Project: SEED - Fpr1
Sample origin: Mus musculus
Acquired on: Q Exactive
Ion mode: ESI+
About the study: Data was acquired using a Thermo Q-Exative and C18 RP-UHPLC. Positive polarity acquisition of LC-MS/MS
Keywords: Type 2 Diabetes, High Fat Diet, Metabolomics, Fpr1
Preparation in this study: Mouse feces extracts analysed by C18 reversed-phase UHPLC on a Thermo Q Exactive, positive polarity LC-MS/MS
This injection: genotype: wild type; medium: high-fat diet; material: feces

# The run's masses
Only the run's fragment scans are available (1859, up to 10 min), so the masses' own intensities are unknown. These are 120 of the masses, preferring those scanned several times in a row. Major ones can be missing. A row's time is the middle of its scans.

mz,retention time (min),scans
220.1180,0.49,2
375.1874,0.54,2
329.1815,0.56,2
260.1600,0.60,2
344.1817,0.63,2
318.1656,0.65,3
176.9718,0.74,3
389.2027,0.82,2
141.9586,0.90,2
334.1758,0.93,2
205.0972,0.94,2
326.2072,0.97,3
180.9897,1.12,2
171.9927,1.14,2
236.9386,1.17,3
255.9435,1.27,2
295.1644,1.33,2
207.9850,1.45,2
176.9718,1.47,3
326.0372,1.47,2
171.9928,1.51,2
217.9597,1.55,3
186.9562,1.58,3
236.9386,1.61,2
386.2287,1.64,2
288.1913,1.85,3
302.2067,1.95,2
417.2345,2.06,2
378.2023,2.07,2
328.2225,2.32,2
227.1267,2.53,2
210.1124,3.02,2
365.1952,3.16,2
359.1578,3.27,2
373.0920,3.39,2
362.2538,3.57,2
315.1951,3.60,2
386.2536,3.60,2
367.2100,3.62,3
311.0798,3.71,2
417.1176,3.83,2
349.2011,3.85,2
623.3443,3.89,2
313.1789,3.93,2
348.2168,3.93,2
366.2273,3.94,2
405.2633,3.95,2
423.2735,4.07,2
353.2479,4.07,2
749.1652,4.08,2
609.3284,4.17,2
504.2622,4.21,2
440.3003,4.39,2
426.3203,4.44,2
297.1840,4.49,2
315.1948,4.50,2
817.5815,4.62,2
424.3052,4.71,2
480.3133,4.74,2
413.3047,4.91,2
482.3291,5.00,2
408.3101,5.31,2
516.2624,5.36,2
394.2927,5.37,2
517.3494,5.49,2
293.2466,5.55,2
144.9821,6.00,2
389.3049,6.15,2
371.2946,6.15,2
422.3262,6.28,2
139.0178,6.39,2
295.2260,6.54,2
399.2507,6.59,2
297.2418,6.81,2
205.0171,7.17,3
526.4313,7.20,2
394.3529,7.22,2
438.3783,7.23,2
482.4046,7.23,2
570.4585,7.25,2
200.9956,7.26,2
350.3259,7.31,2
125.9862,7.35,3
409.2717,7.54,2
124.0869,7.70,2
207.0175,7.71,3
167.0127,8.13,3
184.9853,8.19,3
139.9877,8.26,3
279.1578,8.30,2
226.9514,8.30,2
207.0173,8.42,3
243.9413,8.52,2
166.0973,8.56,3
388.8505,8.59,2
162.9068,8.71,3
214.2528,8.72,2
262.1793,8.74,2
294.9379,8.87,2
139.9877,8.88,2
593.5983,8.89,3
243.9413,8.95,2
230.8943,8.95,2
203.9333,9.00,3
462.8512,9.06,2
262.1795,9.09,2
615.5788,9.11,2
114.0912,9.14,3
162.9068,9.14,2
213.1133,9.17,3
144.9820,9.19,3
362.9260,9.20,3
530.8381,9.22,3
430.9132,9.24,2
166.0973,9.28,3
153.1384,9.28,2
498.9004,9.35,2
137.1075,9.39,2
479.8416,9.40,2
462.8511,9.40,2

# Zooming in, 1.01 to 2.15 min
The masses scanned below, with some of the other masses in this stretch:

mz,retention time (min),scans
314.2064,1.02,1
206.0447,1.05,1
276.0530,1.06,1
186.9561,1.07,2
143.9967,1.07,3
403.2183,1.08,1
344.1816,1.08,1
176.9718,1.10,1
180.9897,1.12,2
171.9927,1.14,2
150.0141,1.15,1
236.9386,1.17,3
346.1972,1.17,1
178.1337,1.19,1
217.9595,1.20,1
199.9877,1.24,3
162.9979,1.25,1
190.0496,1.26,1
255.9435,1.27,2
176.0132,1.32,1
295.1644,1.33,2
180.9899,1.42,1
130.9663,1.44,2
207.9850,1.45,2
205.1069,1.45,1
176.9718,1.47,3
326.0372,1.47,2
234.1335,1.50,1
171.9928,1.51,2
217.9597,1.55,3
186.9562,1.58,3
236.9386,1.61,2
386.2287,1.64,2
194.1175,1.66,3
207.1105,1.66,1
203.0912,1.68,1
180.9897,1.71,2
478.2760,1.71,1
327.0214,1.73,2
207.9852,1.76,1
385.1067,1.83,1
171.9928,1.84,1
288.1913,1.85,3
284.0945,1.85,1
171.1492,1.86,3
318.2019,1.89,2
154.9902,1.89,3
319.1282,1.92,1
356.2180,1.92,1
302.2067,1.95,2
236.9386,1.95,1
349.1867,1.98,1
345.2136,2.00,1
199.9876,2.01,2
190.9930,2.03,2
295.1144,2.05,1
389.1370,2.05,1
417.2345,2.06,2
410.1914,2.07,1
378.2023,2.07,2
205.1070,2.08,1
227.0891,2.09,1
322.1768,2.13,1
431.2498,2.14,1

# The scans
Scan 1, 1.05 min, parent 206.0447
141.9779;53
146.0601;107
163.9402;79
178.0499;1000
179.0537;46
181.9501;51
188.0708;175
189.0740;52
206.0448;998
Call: Likely xanthurenic acid, O=C(O)c1cc(O)c2cccc(O)c2n1 (C10H7NO4, [M+H]+). Confidence 0.73. Likely class: Quinolines and derivatives.
Peak assignments:
178.0499 C9H8NO3+ loss of CO
206.0448 precursor
Chance of each structure for C10H7NO4 [M+H]+:
xanthurenic acid, O=C(O)c1cc(O)c2cccc(O)c2n1, p=73%
something else, p=27%

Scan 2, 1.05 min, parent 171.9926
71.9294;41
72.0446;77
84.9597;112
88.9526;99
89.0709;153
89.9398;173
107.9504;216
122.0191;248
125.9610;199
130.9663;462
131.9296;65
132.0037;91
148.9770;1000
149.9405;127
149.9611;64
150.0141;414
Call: Likely inorganic or metal-containing ion. Confidence 0.80.

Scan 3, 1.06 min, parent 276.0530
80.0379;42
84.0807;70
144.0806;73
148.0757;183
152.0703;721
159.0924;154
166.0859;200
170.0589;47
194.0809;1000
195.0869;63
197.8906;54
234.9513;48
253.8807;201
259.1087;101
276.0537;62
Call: Best ion formula, uncertain: C10H14NO6S+. Confidence 0.53.
Peak assignments:
84.0807 C5H10N+
144.0806 C10H10N+
148.0757 C9H10NO+
152.0703 C8H10NO2+
166.0859 C9H12NO2+
194.0809 C10H12NO3+ loss of H2O3S
276.0537 precursor

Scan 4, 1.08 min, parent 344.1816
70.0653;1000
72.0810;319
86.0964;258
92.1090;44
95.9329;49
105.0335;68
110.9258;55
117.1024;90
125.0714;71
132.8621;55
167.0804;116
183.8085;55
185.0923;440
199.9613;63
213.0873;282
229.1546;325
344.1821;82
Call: Tentatively Asp-Pro-Ile, CCC(C)C(NC(=O)C1CCCN1C(=O)C(N)CC(=O)O)C(=O)O or a related isomer (C15H25N3O6, [M+H]+). Confidence 0.52.
Peak assignments:
70.0653 C4H8N+
72.0810 C4H10N+
86.0964 C5H12N+
105.0335 C7H5O+
117.1024 C5H13N2O+
125.0714 C6H9N2O+
185.0923 C8H13N2O3+
213.0873 C9H13N2O4+
229.1546 C11H21N2O3+
344.1821 precursor
Chance of each structure for C15H25N3O6 [M+H]+:
Asp-Pro-Ile, CCC(C)C(NC(=O)C1CCCN1C(=O)C(N)CC(=O)O)C(=O)O, p=24%
Asp-Pro-Leu, CC(C)CC(NC(=O)C1CCCN1C(=O)C(N)CC(=O)O)C(=O)O, p=16%
something else, p=60%

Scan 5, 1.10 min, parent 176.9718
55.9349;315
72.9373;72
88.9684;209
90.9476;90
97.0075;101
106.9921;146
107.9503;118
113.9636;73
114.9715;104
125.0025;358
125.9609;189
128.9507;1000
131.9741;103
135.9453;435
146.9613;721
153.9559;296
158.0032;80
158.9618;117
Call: Likely inorganic or metal-containing ion. Confidence 0.80.

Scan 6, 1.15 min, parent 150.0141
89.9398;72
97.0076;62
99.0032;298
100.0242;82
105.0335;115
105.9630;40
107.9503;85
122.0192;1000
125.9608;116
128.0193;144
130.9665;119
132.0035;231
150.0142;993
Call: Mass differences fit H2O to 132.0035, CO to 122.0192. No formula scored well. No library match.

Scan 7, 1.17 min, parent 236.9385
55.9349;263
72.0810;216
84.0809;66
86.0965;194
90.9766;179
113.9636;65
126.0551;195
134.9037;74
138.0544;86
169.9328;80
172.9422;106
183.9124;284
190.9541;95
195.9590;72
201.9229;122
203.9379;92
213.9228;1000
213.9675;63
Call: Likely inorganic or metal-containing ion. Confidence 0.80.

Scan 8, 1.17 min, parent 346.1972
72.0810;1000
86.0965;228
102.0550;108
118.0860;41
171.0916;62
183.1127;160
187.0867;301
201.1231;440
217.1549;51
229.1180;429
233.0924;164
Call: C15H28N3O6+; most likely C15H27N3O6 as [M+H]+. No structure assigned. Confidence 0.97.
Peak assignments:
72.0810 C4H10N+
86.0965 C5H12N+
102.0550 C4H8NO2+
118.0860 C5H12NO2+
171.0916 C11H11N2+
183.1127 C9H15N2O2+
187.0867 C11H11N2O+
201.1231 C9H17N2O3+
217.1549 C10H21N2O3+
229.1180 C10H17N2O4+
233.0924 C12H13N2O3+
Chance of each structure for C15H27N3O6 [M+H]+:
Val-Glu-Val, CC(C)C(N)C(=O)NC(CCC(=O)O)C(=O)NC(C(=O)O)C(C)C, p=28%
Glu-Val-Val, CC(C)C(NC(=O)C(NC(=O)C(N)CCC(=O)O)C(C)C)C(=O)O, p=10%
something else, p=62%

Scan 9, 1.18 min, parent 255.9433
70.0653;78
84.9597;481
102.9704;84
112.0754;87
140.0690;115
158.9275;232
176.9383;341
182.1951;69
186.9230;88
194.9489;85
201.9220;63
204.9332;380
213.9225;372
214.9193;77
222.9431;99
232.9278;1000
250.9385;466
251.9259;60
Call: Likely inorganic or metal-containing ion. Confidence 0.80.

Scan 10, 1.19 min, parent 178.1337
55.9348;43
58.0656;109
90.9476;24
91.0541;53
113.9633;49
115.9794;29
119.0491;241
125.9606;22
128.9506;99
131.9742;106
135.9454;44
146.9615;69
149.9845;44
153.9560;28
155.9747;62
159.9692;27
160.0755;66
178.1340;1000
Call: Best ion formula, uncertain: C10H16N3+. The call may need more than this one scan.

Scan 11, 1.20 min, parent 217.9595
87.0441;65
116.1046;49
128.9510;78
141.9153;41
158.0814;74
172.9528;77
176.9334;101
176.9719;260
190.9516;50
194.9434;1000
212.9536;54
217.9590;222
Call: Reads as salt cluster ion (C4H7NO3NaK2+). This scan alone may not settle the call. Confidence 0.94.

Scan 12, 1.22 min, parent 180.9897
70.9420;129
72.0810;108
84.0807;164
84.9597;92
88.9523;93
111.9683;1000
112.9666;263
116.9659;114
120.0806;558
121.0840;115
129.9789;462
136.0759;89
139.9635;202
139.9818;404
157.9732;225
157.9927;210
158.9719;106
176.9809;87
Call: Likely inorganic or metal-containing ion. Confidence 0.80.

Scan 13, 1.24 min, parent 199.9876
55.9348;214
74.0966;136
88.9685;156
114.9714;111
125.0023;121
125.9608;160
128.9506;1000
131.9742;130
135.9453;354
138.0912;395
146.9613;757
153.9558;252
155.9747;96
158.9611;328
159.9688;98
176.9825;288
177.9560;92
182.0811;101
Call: Likely inorganic or metal-containing ion. Confidence 0.80.

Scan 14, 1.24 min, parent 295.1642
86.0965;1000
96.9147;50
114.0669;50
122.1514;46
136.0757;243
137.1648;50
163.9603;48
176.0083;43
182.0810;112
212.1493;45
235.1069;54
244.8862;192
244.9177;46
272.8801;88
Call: Tentatively H-Leu-Tyr-OH, CC(C)CC(N)C(=O)NC(Cc1ccc(O)cc1)C(=O)O or a related isomer (C15H22N2O4, [M+H]+). Confidence 0.62. Likely class: Carboxylic acids and derivatives.
Peak assignments:
86.0965 C5H12N+
136.0757 C8H10NO+
182.0810 C9H12NO3+
235.1069 C12H15N2O3+ loss of C3H8O

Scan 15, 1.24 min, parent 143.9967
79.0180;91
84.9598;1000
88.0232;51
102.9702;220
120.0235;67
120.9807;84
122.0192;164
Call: Likely inorganic or metal-containing ion. This scan alone may not settle the call. Confidence 0.78.

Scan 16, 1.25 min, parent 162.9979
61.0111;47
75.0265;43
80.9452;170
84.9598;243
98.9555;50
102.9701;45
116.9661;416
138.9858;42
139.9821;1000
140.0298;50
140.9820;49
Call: Likely inorganic or metal-containing ion. Confidence 0.80.

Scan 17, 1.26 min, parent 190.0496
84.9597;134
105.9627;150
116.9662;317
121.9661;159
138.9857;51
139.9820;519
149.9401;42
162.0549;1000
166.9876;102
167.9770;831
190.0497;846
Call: Tentatively Kynurenic acid, O=C(O)c1cc(=O)c2ccccc2[nH]1 (C10H7NO3, [M+H]+). Much of the strong signal is not assigned to this ion.

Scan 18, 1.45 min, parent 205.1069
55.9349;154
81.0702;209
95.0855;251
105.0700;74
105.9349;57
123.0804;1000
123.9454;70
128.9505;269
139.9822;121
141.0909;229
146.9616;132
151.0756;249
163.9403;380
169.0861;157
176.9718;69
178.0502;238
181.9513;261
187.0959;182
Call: C9H17O5+; most likely C9H16O5 as [M+H]+. No structure assigned. Confidence 0.97.
Peak assignments:
81.0702 C6H9+
95.0855 C7H11+
105.0700 C8H9+
123.0804 C8H11O+
141.0909 C8H13O2+ loss of CH2O2 + H2O
151.0756 C9H11O2+ loss of 3 H2O
169.0861 C9H13O3+ loss of 2 H2O
187.0959 C9H15O4+ loss of H2O
Chance of each structure for C9H16O5 [M+H]+:
4-hydroxynonanedioic acid, O=C(O)CCCCC(O)CCC(=O)O, p=7%
3-hydroxynonanedioic acid, O=C(O)CCCCCC(O)CC(=O)O (in silico), p=4%
something else, p=89%

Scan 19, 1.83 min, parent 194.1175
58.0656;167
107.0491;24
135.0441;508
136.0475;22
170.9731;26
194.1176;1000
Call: Tentatively (4-carboxyphenyl)methyl-trimethylazanium, C[N+](C)(C)Cc1ccc(C(=O)O)cc1 (C11H16NO2, [M]+). Confidence 0.57.
Peak assignments:
58.0656 C3H8N+
107.0491 C7H7O+ loss of C4H9NO
135.0441 C8H7O2+ loss of C3H9N
194.1176 precursor
Chance of each structure for C11H16NO2 [M]+:
(4-carboxyphenyl)methyl-trimethylazanium, C[N+](C)(C)Cc1ccc(C(=O)O)cc1, p=57%
(3-carboxyphenyl)methyl-trimethylazanium, C[N+](C)(C)Cc1cccc(C(=O)O)c1, p=6%
something else, p=37%

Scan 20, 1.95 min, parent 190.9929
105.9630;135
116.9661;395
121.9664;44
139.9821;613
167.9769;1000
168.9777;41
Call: Likely inorganic or metal-containing ion. Confidence 0.80.

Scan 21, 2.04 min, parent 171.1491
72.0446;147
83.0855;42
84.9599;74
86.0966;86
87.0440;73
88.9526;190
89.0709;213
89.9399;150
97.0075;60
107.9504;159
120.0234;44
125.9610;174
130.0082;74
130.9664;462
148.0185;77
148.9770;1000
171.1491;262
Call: Best ion formula, uncertain: C9H19N2O+. Much of the strong signal is not assigned to this ion.

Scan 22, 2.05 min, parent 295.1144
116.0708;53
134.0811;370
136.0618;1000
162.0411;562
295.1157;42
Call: C11H15N6O4+; most likely C11H14N6O4 as [M+H]+. No structure assigned. Confidence 0.99.
Peak assignments:
116.0708 C5H10NO2+
134.0811 C5H12NO3+
136.0618 C5H6N5+
162.0411 C6H4N5O+
295.1157 precursor
Chance of each structure for C11H14N6O4 [M+H]+:
COC(=O)C(NC(=O)Nc1ncnc2nc[nH]c12)C(C)O (in silico), p=21%
something else, p=79%

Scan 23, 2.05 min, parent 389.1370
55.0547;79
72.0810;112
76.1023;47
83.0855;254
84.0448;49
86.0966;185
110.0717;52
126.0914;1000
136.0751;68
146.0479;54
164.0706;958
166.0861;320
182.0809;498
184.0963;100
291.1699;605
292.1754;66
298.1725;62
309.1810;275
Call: Mass differences fit SO3 to 309.1810. Ranked ion formulas (unconfirmed): C16H25N2O7S+, score 0.57. The first would be C16H24N2O7S as [M+H]+. Assuming C16H25N2O7S+: fragments: 309.1810 C16H25N2O4+, 291.1699 C16H23N2O3+, 184.0963 C9H14NO3+, 182.0809 C9H12NO3+, 166.0861 C9H12NO2+, 164.0706 C9H10NO2+, 136.0751 C8H10NO+, 126.0914 C7H12NO+, 86.0966 C5H12N+, 84.0448 C4H6NO+, 83.0855 C6H11+, 72.0810 C4H10N+, 55.0547 C4H7+. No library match.

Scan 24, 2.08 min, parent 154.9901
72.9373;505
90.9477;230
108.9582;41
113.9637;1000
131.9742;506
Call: Likely inorganic or metal-containing ion. Confidence 0.80.

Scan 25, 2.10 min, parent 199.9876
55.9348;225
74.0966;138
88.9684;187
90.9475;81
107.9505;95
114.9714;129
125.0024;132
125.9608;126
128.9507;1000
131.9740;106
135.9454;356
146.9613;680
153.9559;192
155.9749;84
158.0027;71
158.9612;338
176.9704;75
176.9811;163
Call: Likely inorganic or metal-containing ion. Confidence 0.80.

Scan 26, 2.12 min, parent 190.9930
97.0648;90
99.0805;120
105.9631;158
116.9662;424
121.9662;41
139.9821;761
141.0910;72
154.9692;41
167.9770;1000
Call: Likely inorganic or metal-containing ion. Confidence 0.80.

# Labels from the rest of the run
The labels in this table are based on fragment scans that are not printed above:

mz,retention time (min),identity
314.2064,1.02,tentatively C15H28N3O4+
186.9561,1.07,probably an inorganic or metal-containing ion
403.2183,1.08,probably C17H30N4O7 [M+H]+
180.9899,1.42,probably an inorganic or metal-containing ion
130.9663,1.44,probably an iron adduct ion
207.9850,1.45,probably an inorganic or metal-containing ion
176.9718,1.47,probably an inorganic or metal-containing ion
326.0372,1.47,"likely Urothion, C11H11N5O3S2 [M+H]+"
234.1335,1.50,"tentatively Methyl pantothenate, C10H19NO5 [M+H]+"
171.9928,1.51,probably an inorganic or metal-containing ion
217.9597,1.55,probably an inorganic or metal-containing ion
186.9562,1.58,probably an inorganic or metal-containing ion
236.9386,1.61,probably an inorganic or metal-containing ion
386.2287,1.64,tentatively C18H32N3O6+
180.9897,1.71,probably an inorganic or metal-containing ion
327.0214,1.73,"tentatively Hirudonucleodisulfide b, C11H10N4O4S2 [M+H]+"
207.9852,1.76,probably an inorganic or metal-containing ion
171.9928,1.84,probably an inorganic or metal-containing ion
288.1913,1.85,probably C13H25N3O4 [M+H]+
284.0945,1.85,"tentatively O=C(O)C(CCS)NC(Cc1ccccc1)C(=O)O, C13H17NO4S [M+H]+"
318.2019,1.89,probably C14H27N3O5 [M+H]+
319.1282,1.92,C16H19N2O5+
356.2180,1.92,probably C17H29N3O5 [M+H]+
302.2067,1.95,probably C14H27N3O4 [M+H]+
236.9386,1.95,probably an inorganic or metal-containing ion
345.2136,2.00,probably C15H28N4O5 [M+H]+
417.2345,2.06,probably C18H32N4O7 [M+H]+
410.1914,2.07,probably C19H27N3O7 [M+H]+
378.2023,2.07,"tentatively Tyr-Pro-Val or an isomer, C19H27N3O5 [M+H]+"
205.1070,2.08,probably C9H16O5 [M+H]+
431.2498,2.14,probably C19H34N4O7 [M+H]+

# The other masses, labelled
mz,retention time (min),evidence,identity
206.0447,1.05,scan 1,"likely xanthurenic acid, C10H7NO4 [M+H]+"
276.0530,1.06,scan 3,tentatively C10H14NO6S+
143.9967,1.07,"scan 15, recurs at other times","probably an inorganic or metal-containing ion (perhaps background, or a peak's tail)"
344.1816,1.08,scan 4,"tentatively Asp-Pro-Ile or an isomer, C15H25N3O6 [M+H]+"
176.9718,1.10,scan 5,probably an inorganic or metal-containing ion
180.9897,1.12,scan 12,probably an inorganic or metal-containing ion
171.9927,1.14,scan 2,probably an inorganic or metal-containing ion
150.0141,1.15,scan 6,unassigned
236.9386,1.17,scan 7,probably an inorganic or metal-containing ion
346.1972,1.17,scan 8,probably C15H27N3O6 [M+H]+
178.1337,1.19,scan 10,tentatively C10H16N3+
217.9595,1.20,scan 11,probably a salt cluster ion
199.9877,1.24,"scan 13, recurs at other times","probably an inorganic or metal-containing ion (perhaps background, or a peak's tail)"
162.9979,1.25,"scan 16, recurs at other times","probably an inorganic or metal-containing ion (perhaps background, or a peak's tail)"
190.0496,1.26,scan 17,"tentatively Kynurenic acid, C10H7NO3 [M+H]+ (the spectrum may be mixed)"
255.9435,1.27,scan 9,probably an inorganic or metal-containing ion
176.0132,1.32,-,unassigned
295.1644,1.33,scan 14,"tentatively H-Leu-Tyr-OH or an isomer, C15H22N2O4 [M+H]+"
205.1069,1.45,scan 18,probably C9H16O5 [M+H]+
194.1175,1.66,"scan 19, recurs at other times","tentatively (4-carboxyphenyl)methyl-trimethylazanium, C11H16NO2 [M]+, usually a lab contaminant (perhaps background, or a peak's tail)"
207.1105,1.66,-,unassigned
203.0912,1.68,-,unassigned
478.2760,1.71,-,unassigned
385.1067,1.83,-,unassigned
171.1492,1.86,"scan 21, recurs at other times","tentatively C9H19N2O+ (the spectrum may be mixed) (perhaps background, or a peak's tail)"
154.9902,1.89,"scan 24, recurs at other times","probably an inorganic or metal-containing ion (perhaps background, or a peak's tail)"
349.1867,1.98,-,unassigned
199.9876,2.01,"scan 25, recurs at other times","probably an inorganic or metal-containing ion (perhaps background, or a peak's tail)"
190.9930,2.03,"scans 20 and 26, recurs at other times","probably an inorganic or metal-containing ion (perhaps background, or a peak's tail)"
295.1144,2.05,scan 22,probably C11H14N6O4 [M+H]+
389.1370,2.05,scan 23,unassigned
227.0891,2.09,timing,probably [M+Na]+ of the molecule that gives 205.1070 (C9H16O5)
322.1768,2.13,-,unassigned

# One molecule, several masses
- At 2.08 min, 2 masses probably come from one molecule, C9H16O5: 205.1070 [M+H]+ and 227.0891 [M+Na]+.